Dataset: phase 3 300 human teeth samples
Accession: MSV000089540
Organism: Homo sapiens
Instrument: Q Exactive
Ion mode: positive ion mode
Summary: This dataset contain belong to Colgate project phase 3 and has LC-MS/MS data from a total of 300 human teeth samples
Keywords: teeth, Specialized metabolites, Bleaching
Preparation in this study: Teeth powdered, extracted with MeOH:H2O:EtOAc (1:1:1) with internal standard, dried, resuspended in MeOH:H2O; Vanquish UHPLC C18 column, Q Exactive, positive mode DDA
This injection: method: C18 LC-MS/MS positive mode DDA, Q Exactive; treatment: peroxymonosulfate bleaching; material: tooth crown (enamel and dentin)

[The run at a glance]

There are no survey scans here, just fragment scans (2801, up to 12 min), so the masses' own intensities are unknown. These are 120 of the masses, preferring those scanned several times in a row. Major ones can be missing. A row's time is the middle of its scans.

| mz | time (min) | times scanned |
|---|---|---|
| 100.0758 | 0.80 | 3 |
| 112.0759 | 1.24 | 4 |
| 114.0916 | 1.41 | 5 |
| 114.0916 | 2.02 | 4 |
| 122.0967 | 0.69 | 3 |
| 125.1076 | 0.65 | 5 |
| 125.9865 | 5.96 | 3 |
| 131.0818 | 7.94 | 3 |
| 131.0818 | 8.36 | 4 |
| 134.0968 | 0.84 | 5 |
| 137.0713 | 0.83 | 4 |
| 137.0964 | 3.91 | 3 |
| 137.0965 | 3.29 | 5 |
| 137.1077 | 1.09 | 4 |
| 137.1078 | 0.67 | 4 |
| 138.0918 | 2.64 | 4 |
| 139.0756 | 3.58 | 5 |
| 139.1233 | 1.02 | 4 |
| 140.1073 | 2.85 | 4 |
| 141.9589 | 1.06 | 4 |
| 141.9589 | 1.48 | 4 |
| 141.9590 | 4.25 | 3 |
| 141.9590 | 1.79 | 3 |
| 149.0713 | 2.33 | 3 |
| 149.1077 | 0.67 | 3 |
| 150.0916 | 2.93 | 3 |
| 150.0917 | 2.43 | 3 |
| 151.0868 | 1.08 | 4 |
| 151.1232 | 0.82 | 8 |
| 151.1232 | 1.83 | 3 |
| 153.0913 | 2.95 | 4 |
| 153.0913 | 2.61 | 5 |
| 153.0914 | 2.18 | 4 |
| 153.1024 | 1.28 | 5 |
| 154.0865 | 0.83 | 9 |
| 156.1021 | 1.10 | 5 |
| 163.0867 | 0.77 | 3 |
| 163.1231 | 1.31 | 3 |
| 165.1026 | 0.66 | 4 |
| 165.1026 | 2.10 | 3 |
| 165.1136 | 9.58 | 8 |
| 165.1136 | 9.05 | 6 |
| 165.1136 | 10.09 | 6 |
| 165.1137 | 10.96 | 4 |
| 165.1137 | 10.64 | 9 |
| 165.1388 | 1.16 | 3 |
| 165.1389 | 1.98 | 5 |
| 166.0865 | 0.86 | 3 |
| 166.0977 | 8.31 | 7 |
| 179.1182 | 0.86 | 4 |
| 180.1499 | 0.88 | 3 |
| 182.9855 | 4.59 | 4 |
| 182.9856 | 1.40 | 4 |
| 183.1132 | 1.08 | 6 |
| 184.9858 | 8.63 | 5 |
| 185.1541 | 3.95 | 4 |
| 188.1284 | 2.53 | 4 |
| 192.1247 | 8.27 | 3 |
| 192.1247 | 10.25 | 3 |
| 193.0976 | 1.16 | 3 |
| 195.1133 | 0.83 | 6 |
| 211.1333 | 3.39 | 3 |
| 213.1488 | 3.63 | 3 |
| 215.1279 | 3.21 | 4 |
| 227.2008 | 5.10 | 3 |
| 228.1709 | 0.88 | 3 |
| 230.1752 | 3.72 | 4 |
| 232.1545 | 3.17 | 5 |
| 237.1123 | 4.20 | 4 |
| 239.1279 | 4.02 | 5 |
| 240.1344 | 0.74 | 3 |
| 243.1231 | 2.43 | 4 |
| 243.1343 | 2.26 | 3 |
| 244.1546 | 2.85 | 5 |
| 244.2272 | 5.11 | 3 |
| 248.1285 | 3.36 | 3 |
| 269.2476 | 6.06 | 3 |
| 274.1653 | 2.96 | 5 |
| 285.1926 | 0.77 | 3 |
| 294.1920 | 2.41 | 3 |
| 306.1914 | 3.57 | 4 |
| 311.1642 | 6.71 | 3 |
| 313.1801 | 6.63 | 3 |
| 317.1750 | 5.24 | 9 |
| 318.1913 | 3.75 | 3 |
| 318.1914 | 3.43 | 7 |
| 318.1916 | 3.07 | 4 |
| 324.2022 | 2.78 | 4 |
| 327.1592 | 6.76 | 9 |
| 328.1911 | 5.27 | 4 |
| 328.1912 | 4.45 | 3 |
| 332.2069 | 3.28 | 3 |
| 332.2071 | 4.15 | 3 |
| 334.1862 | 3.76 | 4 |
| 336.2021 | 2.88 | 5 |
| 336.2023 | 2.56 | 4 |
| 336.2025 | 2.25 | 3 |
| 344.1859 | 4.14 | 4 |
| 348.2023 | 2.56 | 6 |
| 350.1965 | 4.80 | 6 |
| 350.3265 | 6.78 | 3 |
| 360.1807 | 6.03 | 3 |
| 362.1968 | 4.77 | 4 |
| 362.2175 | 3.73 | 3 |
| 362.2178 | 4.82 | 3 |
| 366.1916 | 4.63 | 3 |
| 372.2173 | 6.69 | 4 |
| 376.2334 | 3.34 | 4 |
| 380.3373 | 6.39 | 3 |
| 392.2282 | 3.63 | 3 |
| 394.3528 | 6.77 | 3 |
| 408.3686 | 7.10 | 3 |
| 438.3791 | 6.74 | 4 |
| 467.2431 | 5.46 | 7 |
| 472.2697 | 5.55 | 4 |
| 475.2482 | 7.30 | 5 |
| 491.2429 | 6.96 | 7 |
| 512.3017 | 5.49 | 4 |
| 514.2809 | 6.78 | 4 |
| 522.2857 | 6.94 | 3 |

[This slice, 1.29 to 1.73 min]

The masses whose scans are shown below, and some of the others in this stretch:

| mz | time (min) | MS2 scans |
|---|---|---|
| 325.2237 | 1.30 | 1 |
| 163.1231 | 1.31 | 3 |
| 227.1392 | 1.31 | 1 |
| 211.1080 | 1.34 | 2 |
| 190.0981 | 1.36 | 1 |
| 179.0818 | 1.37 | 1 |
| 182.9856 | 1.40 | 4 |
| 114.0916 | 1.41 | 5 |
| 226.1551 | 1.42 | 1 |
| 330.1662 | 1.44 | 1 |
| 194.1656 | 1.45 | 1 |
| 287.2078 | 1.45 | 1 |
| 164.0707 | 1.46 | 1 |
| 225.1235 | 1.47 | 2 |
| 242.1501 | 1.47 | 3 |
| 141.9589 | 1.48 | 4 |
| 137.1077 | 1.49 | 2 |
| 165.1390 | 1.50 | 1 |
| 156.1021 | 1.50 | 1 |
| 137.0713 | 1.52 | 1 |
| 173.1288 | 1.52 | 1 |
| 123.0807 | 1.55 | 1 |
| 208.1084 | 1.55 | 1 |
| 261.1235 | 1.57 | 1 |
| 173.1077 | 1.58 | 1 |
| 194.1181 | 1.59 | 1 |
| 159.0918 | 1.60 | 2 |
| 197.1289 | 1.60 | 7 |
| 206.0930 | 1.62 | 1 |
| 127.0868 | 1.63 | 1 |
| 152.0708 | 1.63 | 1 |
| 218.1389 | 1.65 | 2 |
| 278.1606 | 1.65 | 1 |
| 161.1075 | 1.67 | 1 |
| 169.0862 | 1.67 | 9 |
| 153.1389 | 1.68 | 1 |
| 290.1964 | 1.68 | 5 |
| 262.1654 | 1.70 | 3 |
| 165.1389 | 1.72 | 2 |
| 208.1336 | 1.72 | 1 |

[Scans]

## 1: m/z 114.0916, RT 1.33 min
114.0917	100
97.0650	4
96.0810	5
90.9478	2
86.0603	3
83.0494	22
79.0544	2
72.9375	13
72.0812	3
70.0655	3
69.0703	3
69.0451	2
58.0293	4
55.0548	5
Composition C6H12NO+; not identified further. May be an in-source fragment. Confidence 1.00.
Peak assignments: 114.0917 C6H12NO+ precursor | 97.0650 C6H9O+ loss of NH3 | 96.0810 C6H10N+ loss of H2O | 86.0603 C4H8NO+ loss of C2H4 | 83.0494 C5H7O+ loss of CH5N | 79.0544 C6H7+ loss of H2O + NH3 | 72.0812 C4H10N+ loss of C2H2O | 70.0655 C4H8N+ loss of C2H4O | 69.0703 C5H9+ loss of CH3NO | 58.0293 C2H4NO+ loss of C4H8 | 55.0548 C4H7+ loss of C2H5NO

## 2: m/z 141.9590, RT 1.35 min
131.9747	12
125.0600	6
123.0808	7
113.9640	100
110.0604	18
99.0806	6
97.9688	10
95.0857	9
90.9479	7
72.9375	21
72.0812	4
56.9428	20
Probably not a sample metabolite as such: iron adduct ion, FeC3H4NO2+. Confidence 0.97.

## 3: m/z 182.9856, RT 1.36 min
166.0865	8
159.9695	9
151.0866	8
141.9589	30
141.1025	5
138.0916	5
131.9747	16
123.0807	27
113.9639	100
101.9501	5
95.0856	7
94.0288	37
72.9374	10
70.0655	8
Probably not a sample metabolite as such: iron adduct ion, FeC5H7N2O2+. Confidence 0.70.

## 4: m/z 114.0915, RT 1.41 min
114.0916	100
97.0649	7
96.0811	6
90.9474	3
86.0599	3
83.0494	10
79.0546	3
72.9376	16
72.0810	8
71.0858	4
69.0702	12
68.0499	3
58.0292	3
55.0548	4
Composition C6H12NO+; not identified further. Confidence 1.00.
Peak assignments: 114.0916 C6H12NO+ precursor | 97.0649 C6H9O+ loss of NH3 | 96.0811 C6H10N+ loss of H2O | 86.0599 C4H8NO+ loss of C2H4 | 83.0494 C5H7O+ loss of CH5N | 79.0546 C6H7+ loss of H2O + NH3 | 72.0810 C4H10N+ loss of C2H2O | 71.0858 C5H11+ loss of HNCO | 69.0702 C5H9+ loss of CH3NO | 68.0499 C4H6N+ loss of C2H6O | 58.0292 C2H4NO+ loss of C4H8 | 55.0548 C4H7+ loss of C2H5NO

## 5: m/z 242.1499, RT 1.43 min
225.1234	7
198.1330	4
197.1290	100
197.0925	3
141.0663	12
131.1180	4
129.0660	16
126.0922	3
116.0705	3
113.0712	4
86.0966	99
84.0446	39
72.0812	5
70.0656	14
[M+H]+ of C11H19N3O3; a weak lead is CC(C)CC1NC(=O)C(CCC(N)=O)NC1=O or something close to it. Confidence 0.51. Likely class: Carboxylic acids and derivatives.
Peak assignments: 225.1234 C11H17N2O3+ loss of NH3 | 197.1290 C10H17N2O2+ loss of CH3NO | 141.0663 C6H9N2O2+ | 131.1180 C6H15N2O+ | 129.0660 C5H9N2O2+ | 113.0712 C5H9N2O+ | 86.0966 C5H12N+ | 84.0446 C4H6NO+ | 72.0812 C4H10N+ | 70.0656 C4H8N+

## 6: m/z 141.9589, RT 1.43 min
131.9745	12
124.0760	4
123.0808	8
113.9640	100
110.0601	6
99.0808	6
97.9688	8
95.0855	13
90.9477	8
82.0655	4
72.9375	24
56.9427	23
Probably not a sample metabolite as such: iron adduct ion, FeC3H4NO2+. Confidence 0.97.

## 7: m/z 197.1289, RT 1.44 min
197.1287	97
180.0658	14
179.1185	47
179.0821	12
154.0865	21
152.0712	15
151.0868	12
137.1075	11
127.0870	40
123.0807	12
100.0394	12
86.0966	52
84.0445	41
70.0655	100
Composition C10H17N2O2+; not identified further. Confidence 0.99.
Peak assignments: 197.1287 C10H17N2O2+ precursor | 179.1185 C10H15N2O+ loss of H2O | 154.0865 C8H12NO2+ loss of C2H5N | 152.0712 C8H10NO2+ loss of C2H7N | 151.0868 C8H11N2O+ loss of C2H6O | 137.1075 C8H13N2+ loss of C2H4O2 | 127.0870 C6H11N2O+ loss of C4H6O | 100.0394 C4H6NO2+ loss of C6H11N | 86.0966 C5H12N+ | 84.0445 C4H6NO+ | 70.0655 C4H8N+

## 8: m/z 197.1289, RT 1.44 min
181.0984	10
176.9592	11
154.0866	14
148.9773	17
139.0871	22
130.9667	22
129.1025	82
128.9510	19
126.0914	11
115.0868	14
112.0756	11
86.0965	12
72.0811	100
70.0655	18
Tentative composition C10H17N2O2+. Confidence 0.75.
Peak assignments: 181.0984 C9H13N2O2+ loss of CH4 | 154.0866 C8H12NO2+ loss of C2H5N | 139.0871 C7H11N2O+ loss of C3H6O | 129.1025 C6H13N2O+ loss of C4H4O | 126.0914 C7H12NO+ loss of C3H5NO | 115.0868 C5H11N2O+ loss of C5H6O | 112.0756 C6H10NO+ loss of C4H7NO | 86.0965 C5H12N+ | 72.0811 C4H10N+ | 70.0655 C4H8N+

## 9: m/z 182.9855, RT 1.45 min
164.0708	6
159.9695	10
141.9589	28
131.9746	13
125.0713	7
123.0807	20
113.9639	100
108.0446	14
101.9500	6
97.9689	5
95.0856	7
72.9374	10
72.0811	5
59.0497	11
Probably not a sample metabolite as such: iron adduct ion, FeC5H7N2O2+. Confidence 0.87.

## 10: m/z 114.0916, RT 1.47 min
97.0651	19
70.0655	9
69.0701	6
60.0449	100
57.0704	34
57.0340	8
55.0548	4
Composition C6H12NO+; not identified further. Confidence 1.00.
Peak assignments: 97.0651 C6H9O+ loss of NH3 | 70.0655 C4H8N+ loss of C2H4O | 69.0701 C5H9+ loss of CH3NO | 60.0449 C2H6NO+ loss of C4H6 | 57.0704 C4H9+ loss of C2H3NO | 57.0340 C3H5O+ loss of C3H7N | 55.0548 C4H7+ loss of C2H5NO

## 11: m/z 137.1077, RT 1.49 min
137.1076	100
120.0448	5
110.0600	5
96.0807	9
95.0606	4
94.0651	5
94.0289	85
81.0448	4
Tentative composition C8H13N2+.

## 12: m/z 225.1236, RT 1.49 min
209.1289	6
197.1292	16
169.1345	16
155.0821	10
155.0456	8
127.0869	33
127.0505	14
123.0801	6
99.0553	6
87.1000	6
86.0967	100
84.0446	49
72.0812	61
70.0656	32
Elutes with scan 5, and together they fit one molecule, C11H19N3O3, as [M+H]+ there and [M+H-NH3]+ here. So this ion is probably C11H17N2O3+.
Peak assignments: 197.1292 C10H17N2O2+ loss of CO | 169.1345 C9H17N2O+ loss of C2O2 | 155.0821 C7H11N2O2+ loss of C4H6O | 155.0456 C6H7N2O3+ loss of C5H10 | 127.0869 C6H11N2O+ loss of C5H6O2 | 127.0505 C5H7N2O2+ loss of C6H10O | 99.0553 C4H7N2O+ | 86.0967 C5H12N+ | 84.0446 C4H6NO+ | 72.0812 C4H10N+ | 70.0656 C4H8N+

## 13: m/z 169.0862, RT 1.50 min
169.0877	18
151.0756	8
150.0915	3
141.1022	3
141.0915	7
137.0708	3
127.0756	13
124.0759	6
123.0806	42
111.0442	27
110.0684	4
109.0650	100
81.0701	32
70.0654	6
Composition C9H13O3+; not identified further. Confidence 1.00.
Peak assignments: 169.0877 C9H13O3+ precursor | 151.0756 C9H11O2+ loss of H2O | 141.0915 C8H13O2+ loss of CO | 127.0756 C7H11O2+ loss of C2H2O | 111.0442 C6H7O2+ loss of C3H6O | 109.0650 C7H9O+ loss of C2H4O2 | 81.0701 C6H9+ loss of C3H4O3

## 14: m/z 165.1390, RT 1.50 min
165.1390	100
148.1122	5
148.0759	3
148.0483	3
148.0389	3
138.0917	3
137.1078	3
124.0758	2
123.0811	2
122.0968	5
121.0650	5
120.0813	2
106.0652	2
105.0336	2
Tentative composition C10H17N2+.

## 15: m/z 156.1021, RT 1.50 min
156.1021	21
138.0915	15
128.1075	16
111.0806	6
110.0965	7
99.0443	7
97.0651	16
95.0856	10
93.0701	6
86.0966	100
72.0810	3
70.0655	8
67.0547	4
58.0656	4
Composition C8H14NO2+; not identified further. Confidence 1.00.
Peak assignments: 156.1021 C8H14NO2+ precursor | 138.0915 C8H12NO+ loss of H2O | 128.1075 C7H14NO+ loss of CO | 111.0806 C7H11O+ loss of CH3NO | 110.0965 C7H12N+ loss of CH2O2 | 99.0443 C5H7O2+ loss of C3H7N | 97.0651 C6H9O+ loss of C2H5NO | 95.0856 C7H11+ loss of CH3NO2 | 93.0701 C7H9+ loss of CH5NO2 | 86.0966 C5H12N+ loss of C3H2O2 | 70.0655 C4H8N+ loss of C4H6O2 | 67.0547 C5H7+ loss of C3H7NO2

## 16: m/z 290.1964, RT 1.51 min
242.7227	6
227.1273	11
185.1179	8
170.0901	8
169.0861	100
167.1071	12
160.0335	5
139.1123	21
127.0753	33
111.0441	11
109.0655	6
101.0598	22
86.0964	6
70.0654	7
Tentative composition C14H28NO5+. Much of the strong signal is not assigned to this ion.

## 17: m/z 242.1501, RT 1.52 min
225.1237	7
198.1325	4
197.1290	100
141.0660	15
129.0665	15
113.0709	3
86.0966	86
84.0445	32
[M+H]+ of C11H19N3O3; a weak lead is CC(C)CC1NC(=O)C(CCC(N)=O)NC1=O or something close to it. Confidence 0.51. Likely class: Carboxylic acids and derivatives.
Peak assignments: 225.1237 C11H17N2O3+ loss of NH3 | 197.1290 C10H17N2O2+ loss of CH3NO | 141.0660 C6H9N2O2+ | 129.0665 C5H9N2O2+ | 86.0966 C5H12N+ | 84.0445 C4H6NO+

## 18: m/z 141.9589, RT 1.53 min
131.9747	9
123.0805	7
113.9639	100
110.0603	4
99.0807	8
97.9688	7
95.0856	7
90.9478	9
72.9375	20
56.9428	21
Probably not a sample metabolite as such: iron adduct ion, FeC3H4NO2+. Confidence 0.97.

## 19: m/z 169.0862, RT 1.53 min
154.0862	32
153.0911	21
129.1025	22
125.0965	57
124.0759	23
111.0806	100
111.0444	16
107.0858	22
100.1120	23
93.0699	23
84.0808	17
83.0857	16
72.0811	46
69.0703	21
Losses from the precursor: CO2 to 125.0965, C3H2O3 to 83.0857. Small ions: 125.0965 C8H13O+, 124.0759 C7H10NO+, 111.0806 C7H11O+, 111.0444 C6H7O2+, 107.0858 C8H11+, 93.0699 C7H9+, 83.0857 C6H11+, 69.0703 C5H9+. No confident formula. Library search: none.

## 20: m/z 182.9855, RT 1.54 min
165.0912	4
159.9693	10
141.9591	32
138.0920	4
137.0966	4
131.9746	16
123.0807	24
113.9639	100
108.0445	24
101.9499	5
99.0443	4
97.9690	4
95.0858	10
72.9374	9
Probably not a sample metabolite as such: iron adduct ion, FeC5H7N2O2+. Confidence 0.87.

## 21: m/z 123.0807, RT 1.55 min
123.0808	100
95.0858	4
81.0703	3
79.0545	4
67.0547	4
C8H11O+; most likely C8H10O as [M+H]+. No structure assigned. Confidence 0.88.
Peak assignments: 95.0858 C7H11+ loss of CO | 81.0703 C6H9+ loss of C2H2O | 79.0545 C6H7+ loss of C2H4O | 67.0547 C5H7+ loss of C3H4O
Ranked candidates for C8H10O [M+H]+: 0.15 2-Phenylethanol, OCCc1ccccc1 | 0.04 2-Methylbenzyl alcohol, Cc1ccccc1CO | 0.04 2,6-Xylenol, Cc1cccc(C)c1O | 0.03 1-Phenylethanol, CC(O)c1ccccc1 | 0.74 something else

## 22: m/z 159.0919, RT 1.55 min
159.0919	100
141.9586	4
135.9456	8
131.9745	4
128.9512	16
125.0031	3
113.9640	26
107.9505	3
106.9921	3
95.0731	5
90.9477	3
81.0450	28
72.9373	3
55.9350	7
C10H11N2+; most likely C10H10N2 as [M+H]+. No structure assigned.

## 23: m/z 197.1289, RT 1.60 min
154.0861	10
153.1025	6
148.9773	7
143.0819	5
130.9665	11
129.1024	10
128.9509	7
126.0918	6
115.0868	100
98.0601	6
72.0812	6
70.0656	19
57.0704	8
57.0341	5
Tentative composition C10H17N2O2+. Confidence 0.76.
Peak assignments: 154.0861 C8H12NO2+ loss of C2H5N | 153.1025 C8H13N2O+ loss of C2H4O | 143.0819 C6H11N2O2+ loss of C4H6 | 129.1024 C6H13N2O+ loss of C4H4O | 126.0918 C7H12NO+ loss of C3H5NO | 115.0868 C5H11N2O+ loss of C5H6O | 98.0601 C5H8NO+ loss of C5H9NO | 72.0812 C4H10N+ | 70.0656 C4H8N+ | 57.0704 C4H9+ | 57.0341 C3H5O+

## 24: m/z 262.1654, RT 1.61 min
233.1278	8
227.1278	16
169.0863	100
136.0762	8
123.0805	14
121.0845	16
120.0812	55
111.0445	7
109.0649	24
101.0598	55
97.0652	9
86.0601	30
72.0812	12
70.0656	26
Tentative composition C12H24NO5+. Confidence 0.68.
Peak assignments: 227.1278 C12H19O4+ loss of H2O + NH3 | 169.0863 C9H13O3+ | 111.0445 C6H7O2+ | 109.0649 C7H9O+ | 101.0598 C5H9O2+ | 97.0652 C6H9O+

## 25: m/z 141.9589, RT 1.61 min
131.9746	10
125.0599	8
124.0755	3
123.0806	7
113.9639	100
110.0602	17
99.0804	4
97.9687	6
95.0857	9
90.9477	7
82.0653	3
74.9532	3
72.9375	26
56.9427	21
Probably not a sample metabolite as such: iron adduct ion, FeC3H4NO2+. Confidence 0.97.

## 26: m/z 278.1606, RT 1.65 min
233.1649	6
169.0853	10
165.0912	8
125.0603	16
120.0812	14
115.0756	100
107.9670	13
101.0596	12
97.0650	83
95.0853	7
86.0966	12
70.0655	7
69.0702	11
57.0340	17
C12H24NO6+; most likely C12H20O6 as [M+NH4]+. No structure assigned. Confidence 0.90.
Peak assignments: 169.0853 C9H13O3+ | 165.0912 C10H13O2+ | 125.0603 C7H9O2+ | 115.0756 C6H11O2+ | 101.0596 C5H9O2+ | 97.0650 C6H9O+ | 95.0853 C7H11+ | 69.0702 C5H9+ | 57.0340 C3H5O+

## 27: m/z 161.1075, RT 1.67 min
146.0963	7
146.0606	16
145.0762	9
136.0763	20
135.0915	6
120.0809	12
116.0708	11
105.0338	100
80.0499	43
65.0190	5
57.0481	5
Tentative composition C10H13N2+. Much of the strong signal is not assigned to this ion.

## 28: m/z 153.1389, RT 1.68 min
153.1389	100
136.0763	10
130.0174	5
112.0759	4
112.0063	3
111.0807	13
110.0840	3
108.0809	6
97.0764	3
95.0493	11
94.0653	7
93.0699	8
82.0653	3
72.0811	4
Composition C9H17N2+; not identified further.

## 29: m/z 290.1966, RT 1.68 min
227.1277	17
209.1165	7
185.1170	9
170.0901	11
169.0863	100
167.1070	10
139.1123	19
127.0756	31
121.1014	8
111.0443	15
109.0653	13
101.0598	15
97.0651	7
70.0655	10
Tentative composition C14H28NO5+. Much of the strong signal is not assigned to this ion.

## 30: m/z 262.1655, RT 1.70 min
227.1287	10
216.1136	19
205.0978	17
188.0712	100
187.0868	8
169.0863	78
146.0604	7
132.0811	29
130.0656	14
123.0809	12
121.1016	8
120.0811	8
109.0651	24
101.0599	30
Tentative composition C12H24NO5+. Confidence 0.77.
Peak assignments: 227.1287 C12H19O4+ loss of H2O + NH3 | 169.0863 C9H13O3+ | 121.1016 C9H13+ | 109.0651 C7H9O+ | 101.0599 C5H9O2+

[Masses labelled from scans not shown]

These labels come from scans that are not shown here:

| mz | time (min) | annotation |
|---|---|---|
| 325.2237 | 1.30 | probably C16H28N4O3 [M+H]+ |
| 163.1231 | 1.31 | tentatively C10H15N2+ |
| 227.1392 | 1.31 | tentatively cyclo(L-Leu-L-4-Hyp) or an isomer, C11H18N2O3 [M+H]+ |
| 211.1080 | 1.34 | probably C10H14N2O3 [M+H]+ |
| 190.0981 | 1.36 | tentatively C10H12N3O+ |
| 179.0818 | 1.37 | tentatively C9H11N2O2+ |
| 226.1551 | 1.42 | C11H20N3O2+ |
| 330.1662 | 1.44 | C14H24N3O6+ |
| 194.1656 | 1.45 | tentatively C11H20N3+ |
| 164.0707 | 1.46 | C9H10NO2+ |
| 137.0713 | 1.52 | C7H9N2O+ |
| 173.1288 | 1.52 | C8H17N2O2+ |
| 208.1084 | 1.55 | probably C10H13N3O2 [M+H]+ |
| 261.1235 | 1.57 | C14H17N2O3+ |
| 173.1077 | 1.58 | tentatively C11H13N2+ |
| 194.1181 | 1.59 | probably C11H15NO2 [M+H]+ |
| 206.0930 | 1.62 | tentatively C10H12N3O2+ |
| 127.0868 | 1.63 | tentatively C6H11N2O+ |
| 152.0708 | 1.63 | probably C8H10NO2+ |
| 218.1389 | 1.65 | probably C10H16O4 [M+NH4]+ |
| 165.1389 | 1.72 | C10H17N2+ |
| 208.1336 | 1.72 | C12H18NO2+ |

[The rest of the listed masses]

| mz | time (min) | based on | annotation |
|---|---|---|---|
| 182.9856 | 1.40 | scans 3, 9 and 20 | probably an iron adduct ion |
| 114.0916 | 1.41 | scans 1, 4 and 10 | C6H12NO+ |
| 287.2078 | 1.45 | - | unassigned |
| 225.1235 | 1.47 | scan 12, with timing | probably [M+H-NH3]+ of the molecule that gives 242.1501 (tentatively CC(C)CC1NC(=O)C(CCC(N)=O)NC1=O or an isomer) |
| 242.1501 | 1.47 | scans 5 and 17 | tentatively CC(C)CC1NC(=O)C(CCC(N)=O)NC1=O or an isomer, C11H19N3O3 [M+H]+ |
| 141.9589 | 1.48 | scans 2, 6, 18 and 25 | probably an iron adduct ion |
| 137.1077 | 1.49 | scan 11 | tentatively C8H13N2+ |
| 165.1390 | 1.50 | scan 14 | tentatively C10H17N2+ |
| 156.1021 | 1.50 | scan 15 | C8H14NO2+ |
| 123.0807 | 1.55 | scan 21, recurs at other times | probably C8H10O [M+H]+ (perhaps background, or a peak's tail) |
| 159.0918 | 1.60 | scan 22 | probably C10H10N2 [M+H]+ |
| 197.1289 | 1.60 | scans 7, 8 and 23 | C10H17N2O2+ |
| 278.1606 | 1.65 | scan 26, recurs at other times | probably C12H20O6 [M+NH4]+ (perhaps background, or a peak's tail) |
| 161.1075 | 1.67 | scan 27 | tentatively C10H13N2+ (the spectrum may be mixed) |
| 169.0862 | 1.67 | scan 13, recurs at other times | C9H13O3+ (perhaps background, or a peak's tail) |
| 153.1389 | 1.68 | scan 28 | probably C9H17N2+ |
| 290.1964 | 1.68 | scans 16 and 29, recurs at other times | tentatively C14H28NO5+ (the spectrum may be mixed) (perhaps background, or a peak's tail) |
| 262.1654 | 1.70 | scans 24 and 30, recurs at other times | tentatively C12H24NO5+ (perhaps background, or a peak's tail) |

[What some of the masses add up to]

- At 1.47 min, 2 masses probably come from one molecule, tentatively CC(C)CC1NC(=O)C(CCC(N)=O)NC1=O or an isomer (C11H19N3O3): 242.1501 [M+H]+ and 225.1235 [M+H-NH3]+.